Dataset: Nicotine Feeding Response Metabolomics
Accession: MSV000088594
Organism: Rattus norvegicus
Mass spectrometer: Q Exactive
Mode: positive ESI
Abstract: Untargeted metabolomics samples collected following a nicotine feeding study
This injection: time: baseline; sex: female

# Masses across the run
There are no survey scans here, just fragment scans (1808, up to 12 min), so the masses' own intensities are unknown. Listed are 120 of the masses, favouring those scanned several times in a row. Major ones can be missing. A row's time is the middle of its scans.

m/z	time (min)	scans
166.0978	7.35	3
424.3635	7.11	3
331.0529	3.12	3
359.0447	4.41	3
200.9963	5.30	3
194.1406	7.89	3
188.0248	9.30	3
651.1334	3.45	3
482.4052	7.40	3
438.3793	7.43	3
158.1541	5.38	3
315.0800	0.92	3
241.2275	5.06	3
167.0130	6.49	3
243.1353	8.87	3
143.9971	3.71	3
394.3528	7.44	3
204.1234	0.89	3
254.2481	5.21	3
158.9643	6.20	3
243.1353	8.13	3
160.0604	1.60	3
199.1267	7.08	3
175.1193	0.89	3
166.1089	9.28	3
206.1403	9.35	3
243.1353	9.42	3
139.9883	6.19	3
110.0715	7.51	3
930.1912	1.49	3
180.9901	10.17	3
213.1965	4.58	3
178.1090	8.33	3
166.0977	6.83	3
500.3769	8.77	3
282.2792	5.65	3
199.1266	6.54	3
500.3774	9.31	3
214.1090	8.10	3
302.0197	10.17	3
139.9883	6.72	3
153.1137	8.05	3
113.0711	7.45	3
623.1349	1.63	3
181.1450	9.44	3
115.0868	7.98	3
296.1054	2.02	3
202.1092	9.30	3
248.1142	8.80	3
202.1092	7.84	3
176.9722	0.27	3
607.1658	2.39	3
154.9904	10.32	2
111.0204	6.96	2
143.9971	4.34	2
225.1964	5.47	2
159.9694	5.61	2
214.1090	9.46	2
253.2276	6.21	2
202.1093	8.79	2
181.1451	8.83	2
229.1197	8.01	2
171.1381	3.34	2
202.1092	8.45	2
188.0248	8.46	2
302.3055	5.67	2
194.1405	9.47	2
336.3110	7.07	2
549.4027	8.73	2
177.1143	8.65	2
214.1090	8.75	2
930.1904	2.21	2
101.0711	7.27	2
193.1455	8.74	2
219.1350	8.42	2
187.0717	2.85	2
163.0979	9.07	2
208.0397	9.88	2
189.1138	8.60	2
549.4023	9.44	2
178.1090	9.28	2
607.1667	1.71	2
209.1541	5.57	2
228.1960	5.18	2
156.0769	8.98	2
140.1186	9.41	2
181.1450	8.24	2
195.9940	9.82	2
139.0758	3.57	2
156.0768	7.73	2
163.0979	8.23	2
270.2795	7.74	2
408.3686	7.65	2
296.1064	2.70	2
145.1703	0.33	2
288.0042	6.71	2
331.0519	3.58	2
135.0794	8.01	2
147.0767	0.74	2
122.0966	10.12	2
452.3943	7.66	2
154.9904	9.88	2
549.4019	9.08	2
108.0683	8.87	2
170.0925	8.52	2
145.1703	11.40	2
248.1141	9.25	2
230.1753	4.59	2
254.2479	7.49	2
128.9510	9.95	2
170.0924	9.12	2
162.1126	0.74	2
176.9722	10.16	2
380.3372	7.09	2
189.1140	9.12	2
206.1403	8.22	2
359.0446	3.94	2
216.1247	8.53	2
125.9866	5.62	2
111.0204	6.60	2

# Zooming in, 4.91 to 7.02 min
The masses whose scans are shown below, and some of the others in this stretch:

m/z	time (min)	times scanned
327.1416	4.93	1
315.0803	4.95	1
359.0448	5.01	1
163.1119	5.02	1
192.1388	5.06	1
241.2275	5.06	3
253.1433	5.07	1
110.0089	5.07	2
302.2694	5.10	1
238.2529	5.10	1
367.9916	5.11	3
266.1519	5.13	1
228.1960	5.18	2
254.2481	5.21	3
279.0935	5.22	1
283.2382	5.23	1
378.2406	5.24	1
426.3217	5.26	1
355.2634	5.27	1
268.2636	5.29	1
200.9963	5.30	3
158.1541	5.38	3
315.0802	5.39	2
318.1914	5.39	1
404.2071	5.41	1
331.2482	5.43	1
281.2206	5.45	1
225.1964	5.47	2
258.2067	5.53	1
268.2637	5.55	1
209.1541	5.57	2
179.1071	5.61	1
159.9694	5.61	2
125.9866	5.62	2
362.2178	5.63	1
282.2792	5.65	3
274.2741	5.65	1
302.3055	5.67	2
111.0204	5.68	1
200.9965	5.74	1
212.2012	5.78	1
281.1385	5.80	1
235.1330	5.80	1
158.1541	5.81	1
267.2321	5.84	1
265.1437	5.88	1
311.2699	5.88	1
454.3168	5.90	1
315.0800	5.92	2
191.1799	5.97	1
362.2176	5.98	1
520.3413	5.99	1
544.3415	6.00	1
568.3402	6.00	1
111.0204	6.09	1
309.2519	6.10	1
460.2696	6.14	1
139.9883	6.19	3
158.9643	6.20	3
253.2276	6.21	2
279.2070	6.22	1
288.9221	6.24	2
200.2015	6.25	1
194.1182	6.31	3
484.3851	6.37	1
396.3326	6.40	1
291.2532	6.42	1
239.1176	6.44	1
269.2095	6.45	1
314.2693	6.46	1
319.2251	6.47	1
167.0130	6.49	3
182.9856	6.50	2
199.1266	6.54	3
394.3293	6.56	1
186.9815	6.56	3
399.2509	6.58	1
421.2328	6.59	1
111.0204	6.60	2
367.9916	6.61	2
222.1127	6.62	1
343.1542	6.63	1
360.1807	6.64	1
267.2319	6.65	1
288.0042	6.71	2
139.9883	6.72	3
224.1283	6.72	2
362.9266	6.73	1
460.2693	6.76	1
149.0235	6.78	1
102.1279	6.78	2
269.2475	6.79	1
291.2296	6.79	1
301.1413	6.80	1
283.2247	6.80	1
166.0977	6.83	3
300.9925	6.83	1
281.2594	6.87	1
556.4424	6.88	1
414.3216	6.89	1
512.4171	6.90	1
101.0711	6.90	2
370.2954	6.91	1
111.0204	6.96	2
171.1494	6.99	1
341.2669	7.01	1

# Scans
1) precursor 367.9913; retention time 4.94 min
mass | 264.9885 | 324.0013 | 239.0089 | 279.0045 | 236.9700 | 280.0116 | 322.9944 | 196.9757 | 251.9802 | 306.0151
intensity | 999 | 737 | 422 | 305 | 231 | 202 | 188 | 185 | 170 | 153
Reads as metal adduct ion. This scan alone may not settle the call.

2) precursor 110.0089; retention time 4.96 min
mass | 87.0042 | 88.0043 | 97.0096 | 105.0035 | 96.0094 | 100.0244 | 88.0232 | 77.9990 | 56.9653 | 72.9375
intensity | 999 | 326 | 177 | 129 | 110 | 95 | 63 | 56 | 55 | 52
Probably not a sample metabolite as such: magnesium adduct ion, MgC3H4NO2+.

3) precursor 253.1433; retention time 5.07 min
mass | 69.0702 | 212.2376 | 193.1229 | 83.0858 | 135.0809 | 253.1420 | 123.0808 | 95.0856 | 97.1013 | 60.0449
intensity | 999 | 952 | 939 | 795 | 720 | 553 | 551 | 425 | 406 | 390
Mass differences fit C2H4O2 to 193.1229. By mass alone: 135.0809 C9H11O+, 123.0808 C8H11O+, 97.1013 C7H13+, 95.0856 C7H11+, 83.0858 C6H11+, 69.0702 C5H9+, 60.0449 C2H6NO+.

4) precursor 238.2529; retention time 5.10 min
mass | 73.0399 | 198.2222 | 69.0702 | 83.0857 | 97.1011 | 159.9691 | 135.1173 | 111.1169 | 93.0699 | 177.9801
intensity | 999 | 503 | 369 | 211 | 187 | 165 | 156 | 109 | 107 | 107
By mass alone: 111.1169 C8H15+, 97.1011 C7H13+, 83.0857 C6H11+, 69.0702 C5H9+.

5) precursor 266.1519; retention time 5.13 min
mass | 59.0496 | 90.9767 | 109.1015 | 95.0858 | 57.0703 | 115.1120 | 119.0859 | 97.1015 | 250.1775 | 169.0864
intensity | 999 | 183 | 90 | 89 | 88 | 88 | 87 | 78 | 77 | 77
[M+K]+ of C13H25NO2; a weak lead is 13-aminotridec-8-enoic acid, NCCCCC=CCCCCCCC(=O)O or something close to it. Class: Fatty Acyls. This ion alone may not settle the call.
Annotated peaks:
- m/z 57.0703 C4H9+
- m/z 59.0496 C3H7O+
- m/z 95.0858 C7H11+
- m/z 97.1015 C7H13+
- m/z 109.1015 C8H13+
- m/z 115.1120 C7H15O+
- m/z 119.0859 C9H11+

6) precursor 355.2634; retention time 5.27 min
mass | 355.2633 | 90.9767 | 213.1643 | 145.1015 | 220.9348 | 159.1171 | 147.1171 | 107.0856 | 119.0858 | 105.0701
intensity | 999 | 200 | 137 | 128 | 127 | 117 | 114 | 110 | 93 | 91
C24H35O2+; most likely C24H38O4 as [M+H-2H2O]+. No structure assigned. Class: Steroids and steroid derivatives.
Ranked candidates for C24H38O4 [M+H-2H2O]+:
- Apocholic acid, CC(CCC(=O)O)C1CCC2=C3CCC4CC(O)CCC4(C)C3CC(O)C21C, p=25%
- CC(CCC(=O)O)C1CCC2C3C(O)CC4CCC=CC4(C)C3CC(O)C12C, p=11%
- something else, p=64%
Annotated peaks:
- m/z 105.0701 C8H9+
- m/z 107.0856 C8H11+
- m/z 119.0858 C9H11+
- m/z 145.1015 C11H13+
- m/z 147.1171 C11H15+
- m/z 159.1171 C12H15+
- m/z 213.1643 C16H21+
- m/z 355.2633 C24H35O2+ (precursor)

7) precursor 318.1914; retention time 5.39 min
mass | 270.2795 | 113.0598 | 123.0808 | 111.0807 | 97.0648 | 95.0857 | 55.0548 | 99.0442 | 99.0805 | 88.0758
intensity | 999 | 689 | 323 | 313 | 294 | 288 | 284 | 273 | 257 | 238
Ion formula probably C15H28NO6+.
Annotated peaks:
- m/z 55.0548 C4H7+
- m/z 95.0857 C7H11+
- m/z 97.0648 C6H9O+
- m/z 99.0442 C5H7O2+
- m/z 99.0805 C6H11O+
- m/z 111.0807 C7H11O+
- m/z 113.0598 C6H9O2+
- m/z 123.0808 C8H11O+

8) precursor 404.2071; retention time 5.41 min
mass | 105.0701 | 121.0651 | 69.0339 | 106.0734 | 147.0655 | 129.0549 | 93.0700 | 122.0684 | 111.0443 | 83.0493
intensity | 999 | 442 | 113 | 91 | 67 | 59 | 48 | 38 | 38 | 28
C22H30NO6+; most likely C22H26O6 as [M+NH4]+. No structure assigned.
Ranked candidates for C22H26O6 [M+NH4]+:
- Cc1ccc(C2OC3COC(c4ccc(C)cc4)OC3C(C(O)CO)O2)cc1, p=47%
- Cc1ccc(C2OCC(C(O)C(O)C3COC(c4ccc(C)cc4)O3)O2)cc1, p=9%
- Cc1ccccc1C1OC2COC(c3ccccc3C)OC2C(C(O)CO)O1, p=4%
- Cc1ccc(C2OCC(C3OC(c4ccc(C)cc4)OC3C(O)CO)O2)cc1, p=3%
- something else, p=37%
Annotated peaks:
- m/z 69.0339 C4H5O+
- m/z 93.0700 C7H9+
- m/z 105.0701 C8H9+
- m/z 121.0651 C8H9O+
- m/z 129.0549 C6H9O3+
- m/z 147.0655 C6H11O4+

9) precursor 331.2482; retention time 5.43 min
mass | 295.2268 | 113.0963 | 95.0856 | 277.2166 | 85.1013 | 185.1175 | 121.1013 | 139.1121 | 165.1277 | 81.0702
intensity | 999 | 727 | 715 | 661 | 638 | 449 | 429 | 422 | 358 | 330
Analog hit: FA 18:1;O2 | [M+H]+ | delta +15.9949 | +O. (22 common, 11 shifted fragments) That gives C18H34O5 ([M+H]+). The scaffold is a hypothesis.
Annotated peaks:
- m/z 81.0702 C6H9+
- m/z 85.1013 C6H13+
- m/z 95.0856 C7H11+
- m/z 113.0963 C7H13O+
- m/z 121.1013 C9H13+
- m/z 139.1121 C9H15O+
- m/z 165.1277 C11H17O+
- m/z 277.2166 C18H29O2+ (3 H2O lost)
- m/z 295.2268 C18H31O3+ (2 H2O lost)

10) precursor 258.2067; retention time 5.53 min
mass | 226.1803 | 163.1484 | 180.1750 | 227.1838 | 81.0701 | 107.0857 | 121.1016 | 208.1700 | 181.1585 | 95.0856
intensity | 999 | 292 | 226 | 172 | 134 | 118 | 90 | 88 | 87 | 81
C14H28NO3+; most likely C14H27NO3 as [M+H]+. No structure assigned.
Annotated peaks:
- m/z 81.0701 C6H9+
- m/z 95.0856 C7H11+
- m/z 107.0857 C8H11+
- m/z 121.1016 C9H13+
- m/z 163.1484 C12H19+
- m/z 180.1750 C12H22N+ (C2H6O3 lost)
- m/z 181.1585 C12H21O+ (C2H7NO2 lost)
- m/z 208.1700 C13H22NO+
- m/z 226.1803 C13H24NO2+ (CH4O lost)

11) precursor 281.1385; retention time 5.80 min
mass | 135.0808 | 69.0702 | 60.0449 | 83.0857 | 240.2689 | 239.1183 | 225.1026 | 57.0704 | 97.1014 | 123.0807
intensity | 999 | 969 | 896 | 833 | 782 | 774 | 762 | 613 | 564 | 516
Ion formula C15H21O5+; adduct and structure open.
Annotated peaks:
- m/z 57.0704 C4H9+
- m/z 69.0702 C5H9+
- m/z 83.0857 C6H11+
- m/z 97.1014 C7H13+
- m/z 123.0807 C8H11O+
- m/z 135.0808 C9H11O+

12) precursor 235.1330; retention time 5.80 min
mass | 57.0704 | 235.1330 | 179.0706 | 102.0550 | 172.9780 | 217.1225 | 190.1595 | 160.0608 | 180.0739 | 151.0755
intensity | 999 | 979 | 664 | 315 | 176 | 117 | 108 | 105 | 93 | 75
C14H19O3+; most likely C14H18O3 as [M+H]+. No structure assigned.
Ranked candidates for C14H18O3 [M+H]+:
- 7-tert-butyl-5,8-dihydroxy-3,4-dihydro-2H-naphthalen-1-one, CC(C)(C)c1cc(O)c2c(c1O)C(=O)CCC2, p=9%
- 1-(3-acetyl-5-tert-butyl-2-hydroxyphenyl)ethanone, CC(=O)c1cc(C(C)(C)C)cc(C(C)=O)c1O, p=4%
- CC(C)(C)c1cc(C(=O)O)c(O)c2c1CCC2, p=4%
- something else, p=83%
Annotated peaks:
- m/z 57.0704 C4H9+
- m/z 151.0755 C9H11O2+ (C5H8O lost)
- m/z 179.0706 C10H11O3+ (C4H8 lost)
- m/z 217.1225 C14H17O2+ (H2O lost)
- m/z 235.1330 C14H19O3+ (precursor)

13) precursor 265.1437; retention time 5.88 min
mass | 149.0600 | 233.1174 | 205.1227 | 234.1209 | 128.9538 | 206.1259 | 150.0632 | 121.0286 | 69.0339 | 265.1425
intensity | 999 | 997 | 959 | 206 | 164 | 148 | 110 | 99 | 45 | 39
C15H21O4+; most likely C15H20O4 as [M+H]+. No structure assigned. Class: Organooxygen compounds.
Ranked candidates for C15H20O4 [M+H]+:
- methyl 6-(4-ethoxyphenyl)-6-oxohexanoate, CCOc1ccc(C(=O)CCCCC(=O)OC)cc1, p=44%
- something else, p=56%
Annotated peaks:
- m/z 69.0339 C4H5O+
- m/z 121.0286 C7H5O2+
- m/z 149.0600 C9H9O2+
- m/z 205.1227 C13H17O2+ (C2H4O2 lost)
- m/z 233.1174 C14H17O3+ (CH4O lost)
- m/z 265.1425 C15H21O4+ (precursor)

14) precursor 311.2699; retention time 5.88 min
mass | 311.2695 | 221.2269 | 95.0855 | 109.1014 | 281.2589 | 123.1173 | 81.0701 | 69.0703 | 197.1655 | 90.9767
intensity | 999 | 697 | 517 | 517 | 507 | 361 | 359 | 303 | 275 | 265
Ion formula C18H35N2O2+; adduct and structure open.
Annotated peaks:
- m/z 69.0703 C5H9+
- m/z 81.0701 C6H9+
- m/z 95.0855 C7H11+
- m/z 109.1014 C8H13+
- m/z 123.1173 C9H15+
- m/z 197.1655 C11H21N2O+
- m/z 221.2269 C16H29+ (C2H6N2O2 lost)
- m/z 281.2589 C17H33N2O+ (CH2O lost)
- m/z 311.2695 C18H35N2O2+ (precursor)

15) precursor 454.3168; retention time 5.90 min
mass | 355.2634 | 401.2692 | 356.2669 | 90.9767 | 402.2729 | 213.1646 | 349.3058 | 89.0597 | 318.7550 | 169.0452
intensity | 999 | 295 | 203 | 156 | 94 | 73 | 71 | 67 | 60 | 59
C25H44NO6+; most likely C25H40O6 as [M+NH4]+. No structure assigned. Class: Steroids and steroid derivatives.
Ranked candidates for C25H40O6 [M+NH4]+:
- CC(CCC(=O)O)C1CCC2C3C(O)CC4CC(OC=O)CCC4(C)C3CC(O)C12C (in silico), p=12%
- CC(CC(C(=O)O)C(=O)O)C1CCC2C3CCC4CC(O)CCC4(C)C3CC(O)C12C, p=3%
- CC(CCC(=O)O)C1CCC2C3C(OC=O)CC4CC(O)CCC4(C)C3CC(O)C12C (in silico), p=3%
- something else, p=82%
Annotated peaks:
- m/z 213.1646 C16H21+
- m/z 355.2634 C24H35O2+
- m/z 401.2692 C25H37O4+ (2 H2O + NH3 lost)

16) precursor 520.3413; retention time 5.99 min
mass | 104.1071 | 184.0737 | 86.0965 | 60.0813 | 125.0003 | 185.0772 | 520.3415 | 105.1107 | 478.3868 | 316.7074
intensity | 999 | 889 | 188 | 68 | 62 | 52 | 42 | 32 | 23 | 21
lysophosphatidylcholine; LPC 18:2; C26H50NO7P; [M+H]+.
Annotated peaks:
- m/z 60.0813 C3H10N+
- m/z 86.0965 C5H12N+
- m/z 104.1071 C5H14NO+
- m/z 125.0003 C2H6O4P+
- m/z 184.0737 C5H15NO4P+
- m/z 520.3415 C26H51NO7P+ (precursor)

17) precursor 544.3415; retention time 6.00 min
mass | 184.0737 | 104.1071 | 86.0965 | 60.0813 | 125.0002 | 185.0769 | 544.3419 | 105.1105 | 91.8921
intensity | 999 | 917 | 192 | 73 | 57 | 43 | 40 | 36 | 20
lysophosphatidylcholine; LPC 20:4; C28H50NO7P; [M+H]+.
Annotated peaks:
- m/z 60.0813 C3H10N+
- m/z 86.0965 C5H12N+
- m/z 104.1071 C5H14NO+
- m/z 125.0002 C2H6O4P+
- m/z 184.0737 C5H15NO4P+
- m/z 544.3419 C28H51NO7P+ (precursor)

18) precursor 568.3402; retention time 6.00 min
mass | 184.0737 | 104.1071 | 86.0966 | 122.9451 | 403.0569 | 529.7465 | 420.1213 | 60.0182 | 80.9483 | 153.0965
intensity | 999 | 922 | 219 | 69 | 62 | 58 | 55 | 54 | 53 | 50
Level 3: LPC 22:6 | C30H50NO7P | [M+H]+. The chain is known only by its carbons and double bonds.
Annotated peaks:
- m/z 86.0966 C5H12N+
- m/z 104.1071 C5H14NO+
- m/z 184.0737 C5H15NO4P+

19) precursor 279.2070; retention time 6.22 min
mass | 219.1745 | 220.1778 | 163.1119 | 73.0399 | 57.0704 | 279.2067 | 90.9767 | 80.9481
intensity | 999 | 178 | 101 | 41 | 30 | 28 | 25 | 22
C16H27N2O2+; most likely C16H26N2O2 as [M+H]+. No structure assigned.
Annotated peaks:
- m/z 73.0399 C2H5N2O+
- m/z 163.1119 C11H15O+
- m/z 219.1745 C15H23O+ (CH4N2O lost)
- m/z 279.2067 C16H27N2O2+ (precursor)

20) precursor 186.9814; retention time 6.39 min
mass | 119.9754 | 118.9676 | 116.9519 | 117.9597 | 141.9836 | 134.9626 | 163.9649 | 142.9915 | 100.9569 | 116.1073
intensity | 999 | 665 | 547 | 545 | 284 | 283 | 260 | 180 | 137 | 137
Reads as inorganic or metal-containing ion.

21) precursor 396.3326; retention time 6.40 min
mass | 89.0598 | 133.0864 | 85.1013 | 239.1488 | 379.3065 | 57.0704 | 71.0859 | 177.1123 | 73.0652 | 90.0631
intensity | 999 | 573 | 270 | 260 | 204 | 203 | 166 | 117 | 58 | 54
[M+NH4]+ of C20H42O6; a weak lead is 2-[2-[2-[2-(2-decoxyethoxy)ethoxy]ethoxy]ethoxy]ethanol, CCCCCCCCCCOCCOCCOCCOCCOCCO or something close to it. Class: Organooxygen compounds.
Annotated peaks:
- m/z 57.0704 C4H9+
- m/z 71.0859 C5H11+
- m/z 73.0652 C4H9O+
- m/z 85.1013 C6H13+
- m/z 89.0598 C4H9O2+
- m/z 133.0864 C6H13O3+
- m/z 177.1123 C8H17O4+
- m/z 239.1488 C10H23O6+
- m/z 379.3065 C20H43O6+ (NH3 lost)

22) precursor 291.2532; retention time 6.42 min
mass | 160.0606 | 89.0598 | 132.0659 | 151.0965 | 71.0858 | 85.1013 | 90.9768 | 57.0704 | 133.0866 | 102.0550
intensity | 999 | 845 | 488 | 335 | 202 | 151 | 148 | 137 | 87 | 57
Ion formula C16H35O4+; adduct and structure open. Class: Organooxygen compounds.
Annotated peaks:
- m/z 57.0704 C4H9+
- m/z 71.0858 C5H11+
- m/z 85.1013 C6H13+
- m/z 151.0965 C6H15O4+

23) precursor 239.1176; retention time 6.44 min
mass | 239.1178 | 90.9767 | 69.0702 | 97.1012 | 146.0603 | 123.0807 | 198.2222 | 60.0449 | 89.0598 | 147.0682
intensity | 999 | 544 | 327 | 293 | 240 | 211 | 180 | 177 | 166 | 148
Ion formula probably C15H15N2O+. This spectrum alone may not be enough to confirm it.

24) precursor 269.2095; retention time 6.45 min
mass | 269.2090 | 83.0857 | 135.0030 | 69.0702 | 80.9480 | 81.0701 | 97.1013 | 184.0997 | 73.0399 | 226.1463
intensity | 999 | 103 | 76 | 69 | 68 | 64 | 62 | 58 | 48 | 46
Ion formula probably C14H30NaO3+. This ion alone may not settle the call.

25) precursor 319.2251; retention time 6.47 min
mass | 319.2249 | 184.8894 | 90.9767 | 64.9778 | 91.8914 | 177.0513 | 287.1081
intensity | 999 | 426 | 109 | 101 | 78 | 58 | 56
Ion formula C18H32NaO3+; adduct and structure open. This ion alone may not settle the call.

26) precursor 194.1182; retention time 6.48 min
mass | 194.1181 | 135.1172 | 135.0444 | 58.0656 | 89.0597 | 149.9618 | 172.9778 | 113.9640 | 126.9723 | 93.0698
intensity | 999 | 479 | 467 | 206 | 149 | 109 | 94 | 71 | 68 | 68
Ion formula probably C11H16NO2+.
Annotated peaks:
- m/z 58.0656 C3H8N+
- m/z 93.0698 C7H9+
- m/z 135.0444 C8H7O2+ (C3H9N lost)
- m/z 135.1172 C10H15+ (CHNO2 lost)
- m/z 194.1181 C11H16NO2+ (precursor)

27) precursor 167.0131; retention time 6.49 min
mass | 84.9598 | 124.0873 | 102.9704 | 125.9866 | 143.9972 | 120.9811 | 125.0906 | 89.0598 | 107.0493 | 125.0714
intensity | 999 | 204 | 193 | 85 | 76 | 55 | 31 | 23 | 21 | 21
Probably not a sample metabolite as such: calcium adduct ion, CaC5H7N2O2+.

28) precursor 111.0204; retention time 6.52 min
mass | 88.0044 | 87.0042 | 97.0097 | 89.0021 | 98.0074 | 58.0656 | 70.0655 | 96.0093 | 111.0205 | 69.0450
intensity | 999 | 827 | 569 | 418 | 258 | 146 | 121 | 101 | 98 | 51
Not annotated.

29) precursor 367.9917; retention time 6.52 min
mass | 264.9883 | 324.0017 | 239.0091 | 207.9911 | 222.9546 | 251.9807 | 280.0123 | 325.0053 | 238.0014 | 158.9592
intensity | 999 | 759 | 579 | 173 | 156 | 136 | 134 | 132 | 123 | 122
Reads as metal adduct ion.

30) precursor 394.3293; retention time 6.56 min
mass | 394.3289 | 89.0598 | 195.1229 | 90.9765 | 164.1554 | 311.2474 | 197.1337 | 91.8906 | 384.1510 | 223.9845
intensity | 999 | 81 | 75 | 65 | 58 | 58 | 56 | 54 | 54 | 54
Ion formula C22H45NNaO3+; adduct and structure open. This ion alone may not settle the call.

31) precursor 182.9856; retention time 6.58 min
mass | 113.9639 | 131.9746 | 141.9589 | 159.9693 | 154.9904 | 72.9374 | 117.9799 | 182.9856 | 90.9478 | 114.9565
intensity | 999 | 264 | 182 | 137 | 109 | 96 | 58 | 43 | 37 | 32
Reads as inorganic or metal-containing ion.

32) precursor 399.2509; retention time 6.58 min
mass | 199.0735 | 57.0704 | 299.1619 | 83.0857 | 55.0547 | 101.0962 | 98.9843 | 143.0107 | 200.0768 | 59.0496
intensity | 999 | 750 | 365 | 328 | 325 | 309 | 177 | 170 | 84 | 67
Best structure, with high confidence: Tri(butoxyethyl)phosphate, CCCCOCCOP(=O)(OCCOCCCC)OCCOCCCC (C18H39O7P, [M+H]+). Class: Organic phosphoric acids and derivatives.
Ranked candidates for C18H39O7P [M+H]+:
- Tri(butoxyethyl)phosphate, CCCCOCCOP(=O)(OCCOCCCC)OCCOCCCC, p=97%
- something else, p=3%
Annotated peaks:
- m/z 55.0547 C4H7+
- m/z 57.0704 C4H9+
- m/z 59.0496 C3H7O+
- m/z 83.0857 C6H11+
- m/z 98.9843 H4O4P+
- m/z 101.0962 C6H13O+
- m/z 143.0107 C2H8O5P+
- m/z 199.0735 C6H16O5P+
- m/z 299.1619 C12H28O6P+

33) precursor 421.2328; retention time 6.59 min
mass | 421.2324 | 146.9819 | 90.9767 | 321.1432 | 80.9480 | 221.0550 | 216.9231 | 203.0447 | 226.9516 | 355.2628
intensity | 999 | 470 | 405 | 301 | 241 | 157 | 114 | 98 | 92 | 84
Appears at about the same time as scan 32, and the two masses fit one molecule, C18H39O7P, as [M+H]+ there and [M+Na]+ here. Likely Tri(butoxyethyl)phosphate, CCCCOCCOP(=O)(OCCOCCCC)OCCOCCCC (C18H39O7P, [M+Na]+).

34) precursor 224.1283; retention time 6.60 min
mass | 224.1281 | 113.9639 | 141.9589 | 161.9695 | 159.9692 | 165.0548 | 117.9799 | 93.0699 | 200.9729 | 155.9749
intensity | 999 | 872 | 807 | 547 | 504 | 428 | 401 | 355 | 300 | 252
Ion formula probably C12H18NO3+. This spectrum alone may not be enough to confirm it. Some main peaks are unassigned, so the spectrum may be mixed.

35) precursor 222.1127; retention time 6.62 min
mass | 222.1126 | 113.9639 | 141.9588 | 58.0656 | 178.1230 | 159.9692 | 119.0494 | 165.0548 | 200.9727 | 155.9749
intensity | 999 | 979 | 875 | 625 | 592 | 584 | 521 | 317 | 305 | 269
Ion formula probably C12H16NO3+.

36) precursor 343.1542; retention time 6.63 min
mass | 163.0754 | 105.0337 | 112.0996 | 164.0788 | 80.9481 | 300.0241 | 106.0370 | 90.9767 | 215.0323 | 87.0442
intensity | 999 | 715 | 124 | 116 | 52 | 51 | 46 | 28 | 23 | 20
Ion formula probably C20H23O5+. This ion alone may not settle the call.
Annotated peaks:
- m/z 105.0337 C7H5O+
- m/z 163.0754 C10H11O2+

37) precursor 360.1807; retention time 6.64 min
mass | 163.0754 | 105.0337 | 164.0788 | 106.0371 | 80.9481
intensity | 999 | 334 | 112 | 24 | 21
[M+NH4]+ of C20H22O5; best candidate, uncertain: Di(propylene glycol) dibenzoate, CC(COCC(C)OC(=O)c1ccccc1)OC(=O)c1ccccc1. Class: Benzene and substituted derivatives.
Ranked candidates for C20H22O5 [M+NH4]+:
- Di(propylene glycol) dibenzoate, CC(COCC(C)OC(=O)c1ccccc1)OC(=O)c1ccccc1, p=63%
- 2-(2-benzoyloxypropoxy)propyl benzoate, CC(COC(=O)c1ccccc1)OCC(C)OC(=O)c1ccccc1, p=14%
- 2-(1-benzoyloxypropan-2-yloxy)propyl benzoate, CC(COC(=O)c1ccccc1)OC(C)COC(=O)c1ccccc1, p=6%
- 3-(3-benzoyloxypropoxy)propyl benzoate, O=C(OCCCOCCCOC(=O)c1ccccc1)c1ccccc1, p=4%
- something else, p=13%
Annotated peaks:
- m/z 105.0337 C7H5O+
- m/z 163.0754 C10H11O2+

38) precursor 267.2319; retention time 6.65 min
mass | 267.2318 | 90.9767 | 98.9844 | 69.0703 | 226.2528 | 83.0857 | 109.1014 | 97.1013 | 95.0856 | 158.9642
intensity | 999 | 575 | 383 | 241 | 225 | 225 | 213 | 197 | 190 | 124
Ion formula probably C17H31O2+. This spectrum alone may not be enough to confirm it.
Annotated peaks:
- m/z 69.0703 C5H9+
- m/z 83.0857 C6H11+
- m/z 95.0856 C7H11+
- m/z 97.1013 C7H13+
- m/z 109.1014 C8H13+
- m/z 267.2318 C17H31O2+ (precursor)

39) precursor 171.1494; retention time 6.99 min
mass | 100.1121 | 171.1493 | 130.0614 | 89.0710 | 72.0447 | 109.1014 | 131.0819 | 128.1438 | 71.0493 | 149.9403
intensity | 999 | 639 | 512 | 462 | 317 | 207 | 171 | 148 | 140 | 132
C9H19N2O+; most likely C9H18N2O as [M+H]+. No structure assigned.
Ranked candidates for C9H18N2O [M+H]+:
- 2-amino-N-cyclohexylpropanamide, CC(N)C(=O)NC1CCCCC1, p=21%
- something else, p=79%
Annotated peaks:
- m/z 71.0493 C4H7O+
- m/z 72.0447 C3H6NO+ (C6H13N lost)
- m/z 89.0710 C3H9N2O+ (C6H10 lost)
- m/z 100.1121 C6H14N+ (C3H5NO lost)
- m/z 109.1014 C8H13+ (CH6N2O lost)
- m/z 128.1438 C8H18N+ (HNCO lost)
- m/z 171.1493 C9H19N2O+ (precursor)

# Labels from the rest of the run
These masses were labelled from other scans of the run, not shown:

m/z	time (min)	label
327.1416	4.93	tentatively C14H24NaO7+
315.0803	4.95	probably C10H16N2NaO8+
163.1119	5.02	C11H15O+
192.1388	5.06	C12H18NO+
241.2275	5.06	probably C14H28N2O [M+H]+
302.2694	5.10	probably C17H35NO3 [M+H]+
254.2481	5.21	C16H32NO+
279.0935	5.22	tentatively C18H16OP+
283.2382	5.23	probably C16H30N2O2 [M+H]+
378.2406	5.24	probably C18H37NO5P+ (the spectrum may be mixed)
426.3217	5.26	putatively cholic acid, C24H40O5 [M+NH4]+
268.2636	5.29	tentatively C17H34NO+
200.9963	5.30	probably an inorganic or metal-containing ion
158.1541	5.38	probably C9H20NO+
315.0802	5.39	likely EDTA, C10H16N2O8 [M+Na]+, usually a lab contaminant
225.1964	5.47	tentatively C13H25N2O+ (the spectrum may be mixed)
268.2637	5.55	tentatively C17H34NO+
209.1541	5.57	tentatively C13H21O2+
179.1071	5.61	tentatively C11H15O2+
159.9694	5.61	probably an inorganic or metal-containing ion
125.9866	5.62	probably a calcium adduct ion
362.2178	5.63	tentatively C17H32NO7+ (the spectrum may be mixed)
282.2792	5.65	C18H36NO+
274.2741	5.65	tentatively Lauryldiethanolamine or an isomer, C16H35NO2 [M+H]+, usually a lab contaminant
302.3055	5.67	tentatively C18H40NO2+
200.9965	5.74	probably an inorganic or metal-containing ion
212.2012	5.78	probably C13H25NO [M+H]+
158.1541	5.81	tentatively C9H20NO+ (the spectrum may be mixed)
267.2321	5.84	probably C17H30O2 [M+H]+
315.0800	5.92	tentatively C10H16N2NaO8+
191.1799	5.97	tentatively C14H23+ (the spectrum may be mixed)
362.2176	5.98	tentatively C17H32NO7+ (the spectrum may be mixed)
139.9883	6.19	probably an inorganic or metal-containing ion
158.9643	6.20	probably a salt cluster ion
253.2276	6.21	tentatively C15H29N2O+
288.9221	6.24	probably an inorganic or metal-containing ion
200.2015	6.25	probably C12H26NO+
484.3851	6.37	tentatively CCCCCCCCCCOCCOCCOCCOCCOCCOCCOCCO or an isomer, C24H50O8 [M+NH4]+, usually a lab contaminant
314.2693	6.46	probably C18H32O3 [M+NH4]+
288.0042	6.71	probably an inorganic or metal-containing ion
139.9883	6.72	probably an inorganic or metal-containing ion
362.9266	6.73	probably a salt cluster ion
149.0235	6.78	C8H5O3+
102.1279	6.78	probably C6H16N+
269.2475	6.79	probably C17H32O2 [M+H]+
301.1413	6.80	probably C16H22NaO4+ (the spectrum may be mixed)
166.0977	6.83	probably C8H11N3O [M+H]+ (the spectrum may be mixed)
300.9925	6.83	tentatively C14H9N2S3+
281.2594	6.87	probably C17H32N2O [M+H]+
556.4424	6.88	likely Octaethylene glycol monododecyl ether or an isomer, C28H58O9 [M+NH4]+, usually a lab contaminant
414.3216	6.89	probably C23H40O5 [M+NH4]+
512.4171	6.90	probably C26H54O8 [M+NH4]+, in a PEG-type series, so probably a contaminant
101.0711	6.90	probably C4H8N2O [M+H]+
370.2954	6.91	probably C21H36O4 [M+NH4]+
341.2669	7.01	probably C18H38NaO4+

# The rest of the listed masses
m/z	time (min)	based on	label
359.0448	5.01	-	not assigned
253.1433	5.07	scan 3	not assigned
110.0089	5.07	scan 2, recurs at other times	probably a magnesium adduct ion (perhaps background, or a peak's tail)
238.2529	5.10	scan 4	not assigned
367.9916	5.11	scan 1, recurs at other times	probably a metal adduct ion (perhaps background, or a peak's tail)
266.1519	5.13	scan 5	tentatively 13-aminotridec-8-enoic acid or an isomer, C13H25NO2 [M+K]+
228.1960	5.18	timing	probably [M+H]+ of the molecule that gives 266.1519 (tentatively 13-aminotridec-8-enoic acid or an isomer)
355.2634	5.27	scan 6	probably C24H38O4 [M+H-2H2O]+
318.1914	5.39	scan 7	tentatively C15H28NO6+
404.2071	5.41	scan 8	probably C22H26O6 [M+NH4]+
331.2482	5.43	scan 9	probably C18H34O5 [M+H]+
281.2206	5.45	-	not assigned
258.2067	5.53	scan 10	probably C14H27NO3 [M+H]+
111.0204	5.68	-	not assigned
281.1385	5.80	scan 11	C15H21O5+
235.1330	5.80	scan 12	probably C14H18O3 [M+H]+
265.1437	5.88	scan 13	probably C15H20O4 [M+H]+
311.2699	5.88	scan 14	C18H35N2O2+
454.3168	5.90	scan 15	probably C25H40O6 [M+NH4]+
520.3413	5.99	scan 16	LPC 18:2, C26H50NO7P [M+H]+
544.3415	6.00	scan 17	LPC 20:4, C28H50NO7P [M+H]+
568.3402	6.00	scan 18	LPC 22:6, C30H50NO7P [M+H]+
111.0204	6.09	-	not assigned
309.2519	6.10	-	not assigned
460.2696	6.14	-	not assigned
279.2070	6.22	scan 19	probably C16H26N2O2 [M+H]+
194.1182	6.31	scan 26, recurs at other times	tentatively C11H16NO2+ (perhaps background, or a peak's tail)
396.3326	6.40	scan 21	tentatively 2-[2-[2-[2-(2-decoxyethoxy)ethoxy]ethoxy]ethoxy]ethanol or an isomer, C20H42O6 [M+NH4]+, usually a lab contaminant
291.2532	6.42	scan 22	C16H35O4+
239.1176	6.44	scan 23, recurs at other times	tentatively C15H15N2O+ (perhaps background, or a peak's tail)
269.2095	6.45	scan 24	tentatively C14H30NaO3+
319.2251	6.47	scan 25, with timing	probably [M+Na]+ of the molecule that gives 314.2693 (C18H32O3)
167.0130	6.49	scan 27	probably a calcium adduct ion
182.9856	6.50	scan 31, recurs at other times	probably an inorganic or metal-containing ion (perhaps background, or a peak's tail)
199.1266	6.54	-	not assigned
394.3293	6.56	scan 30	probably C22H45NNaO3+
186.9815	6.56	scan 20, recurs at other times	probably an inorganic or metal-containing ion (perhaps background, or a peak's tail)
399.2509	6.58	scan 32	Tri(butoxyethyl)phosphate, C18H39O7P [M+H]+, usually a lab contaminant
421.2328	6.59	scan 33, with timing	probably [M+Na]+ of the molecule that gives 399.2509 (Tri(butoxyethyl)phosphate), usually a lab contaminant
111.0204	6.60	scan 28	not assigned
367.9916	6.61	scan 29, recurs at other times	probably a metal adduct ion (perhaps background, or a peak's tail)
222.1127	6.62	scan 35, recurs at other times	tentatively C12H16NO3+ (perhaps background, or a peak's tail)
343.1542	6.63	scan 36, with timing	probably [M+H]+ of the molecule that gives 360.1807 (tentatively Di(propylene glycol) dibenzoate), usually a lab contaminant
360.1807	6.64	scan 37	tentatively Di(propylene glycol) dibenzoate, C20H22O5 [M+NH4]+, usually a lab contaminant
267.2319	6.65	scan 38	tentatively C17H31O2+
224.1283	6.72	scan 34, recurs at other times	tentatively C12H18NO3+ (the spectrum may be mixed) (perhaps background, or a peak's tail)
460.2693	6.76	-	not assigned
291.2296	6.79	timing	probably [M+Na]+ of the molecule that gives 269.2475 (C17H32O2)
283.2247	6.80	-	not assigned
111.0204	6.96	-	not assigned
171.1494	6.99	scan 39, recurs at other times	probably C9H18N2O [M+H]+ (perhaps background, or a peak's tail)

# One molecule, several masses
- At 5.13 min, 2 masses probably come from one molecule, tentatively 13-aminotridec-8-enoic acid or an isomer (C13H25NO2): 266.1519 [M+K]+ and 228.1960 [M+H]+.
- At 6.46 min, 2 masses probably come from one molecule, C18H32O3: 314.2693 [M+NH4]+ and 319.2251 [M+Na]+.
- At 6.58 min, 2 masses probably come from one molecule, Tri(butoxyethyl)phosphate (C18H39O7P), usually a lab contaminant: 399.2509 [M+H]+ and 421.2328 [M+Na]+.
- At 6.64 min, 2 masses probably come from one molecule, tentatively Di(propylene glycol) dibenzoate (C20H22O5), usually a lab contaminant: 360.1807 [M+NH4]+ and 343.1542 [M+H]+.
- At 6.79 min, 2 masses probably come from one molecule, C17H32O2: 269.2475 [M+H]+ and 291.2296 [M+Na]+.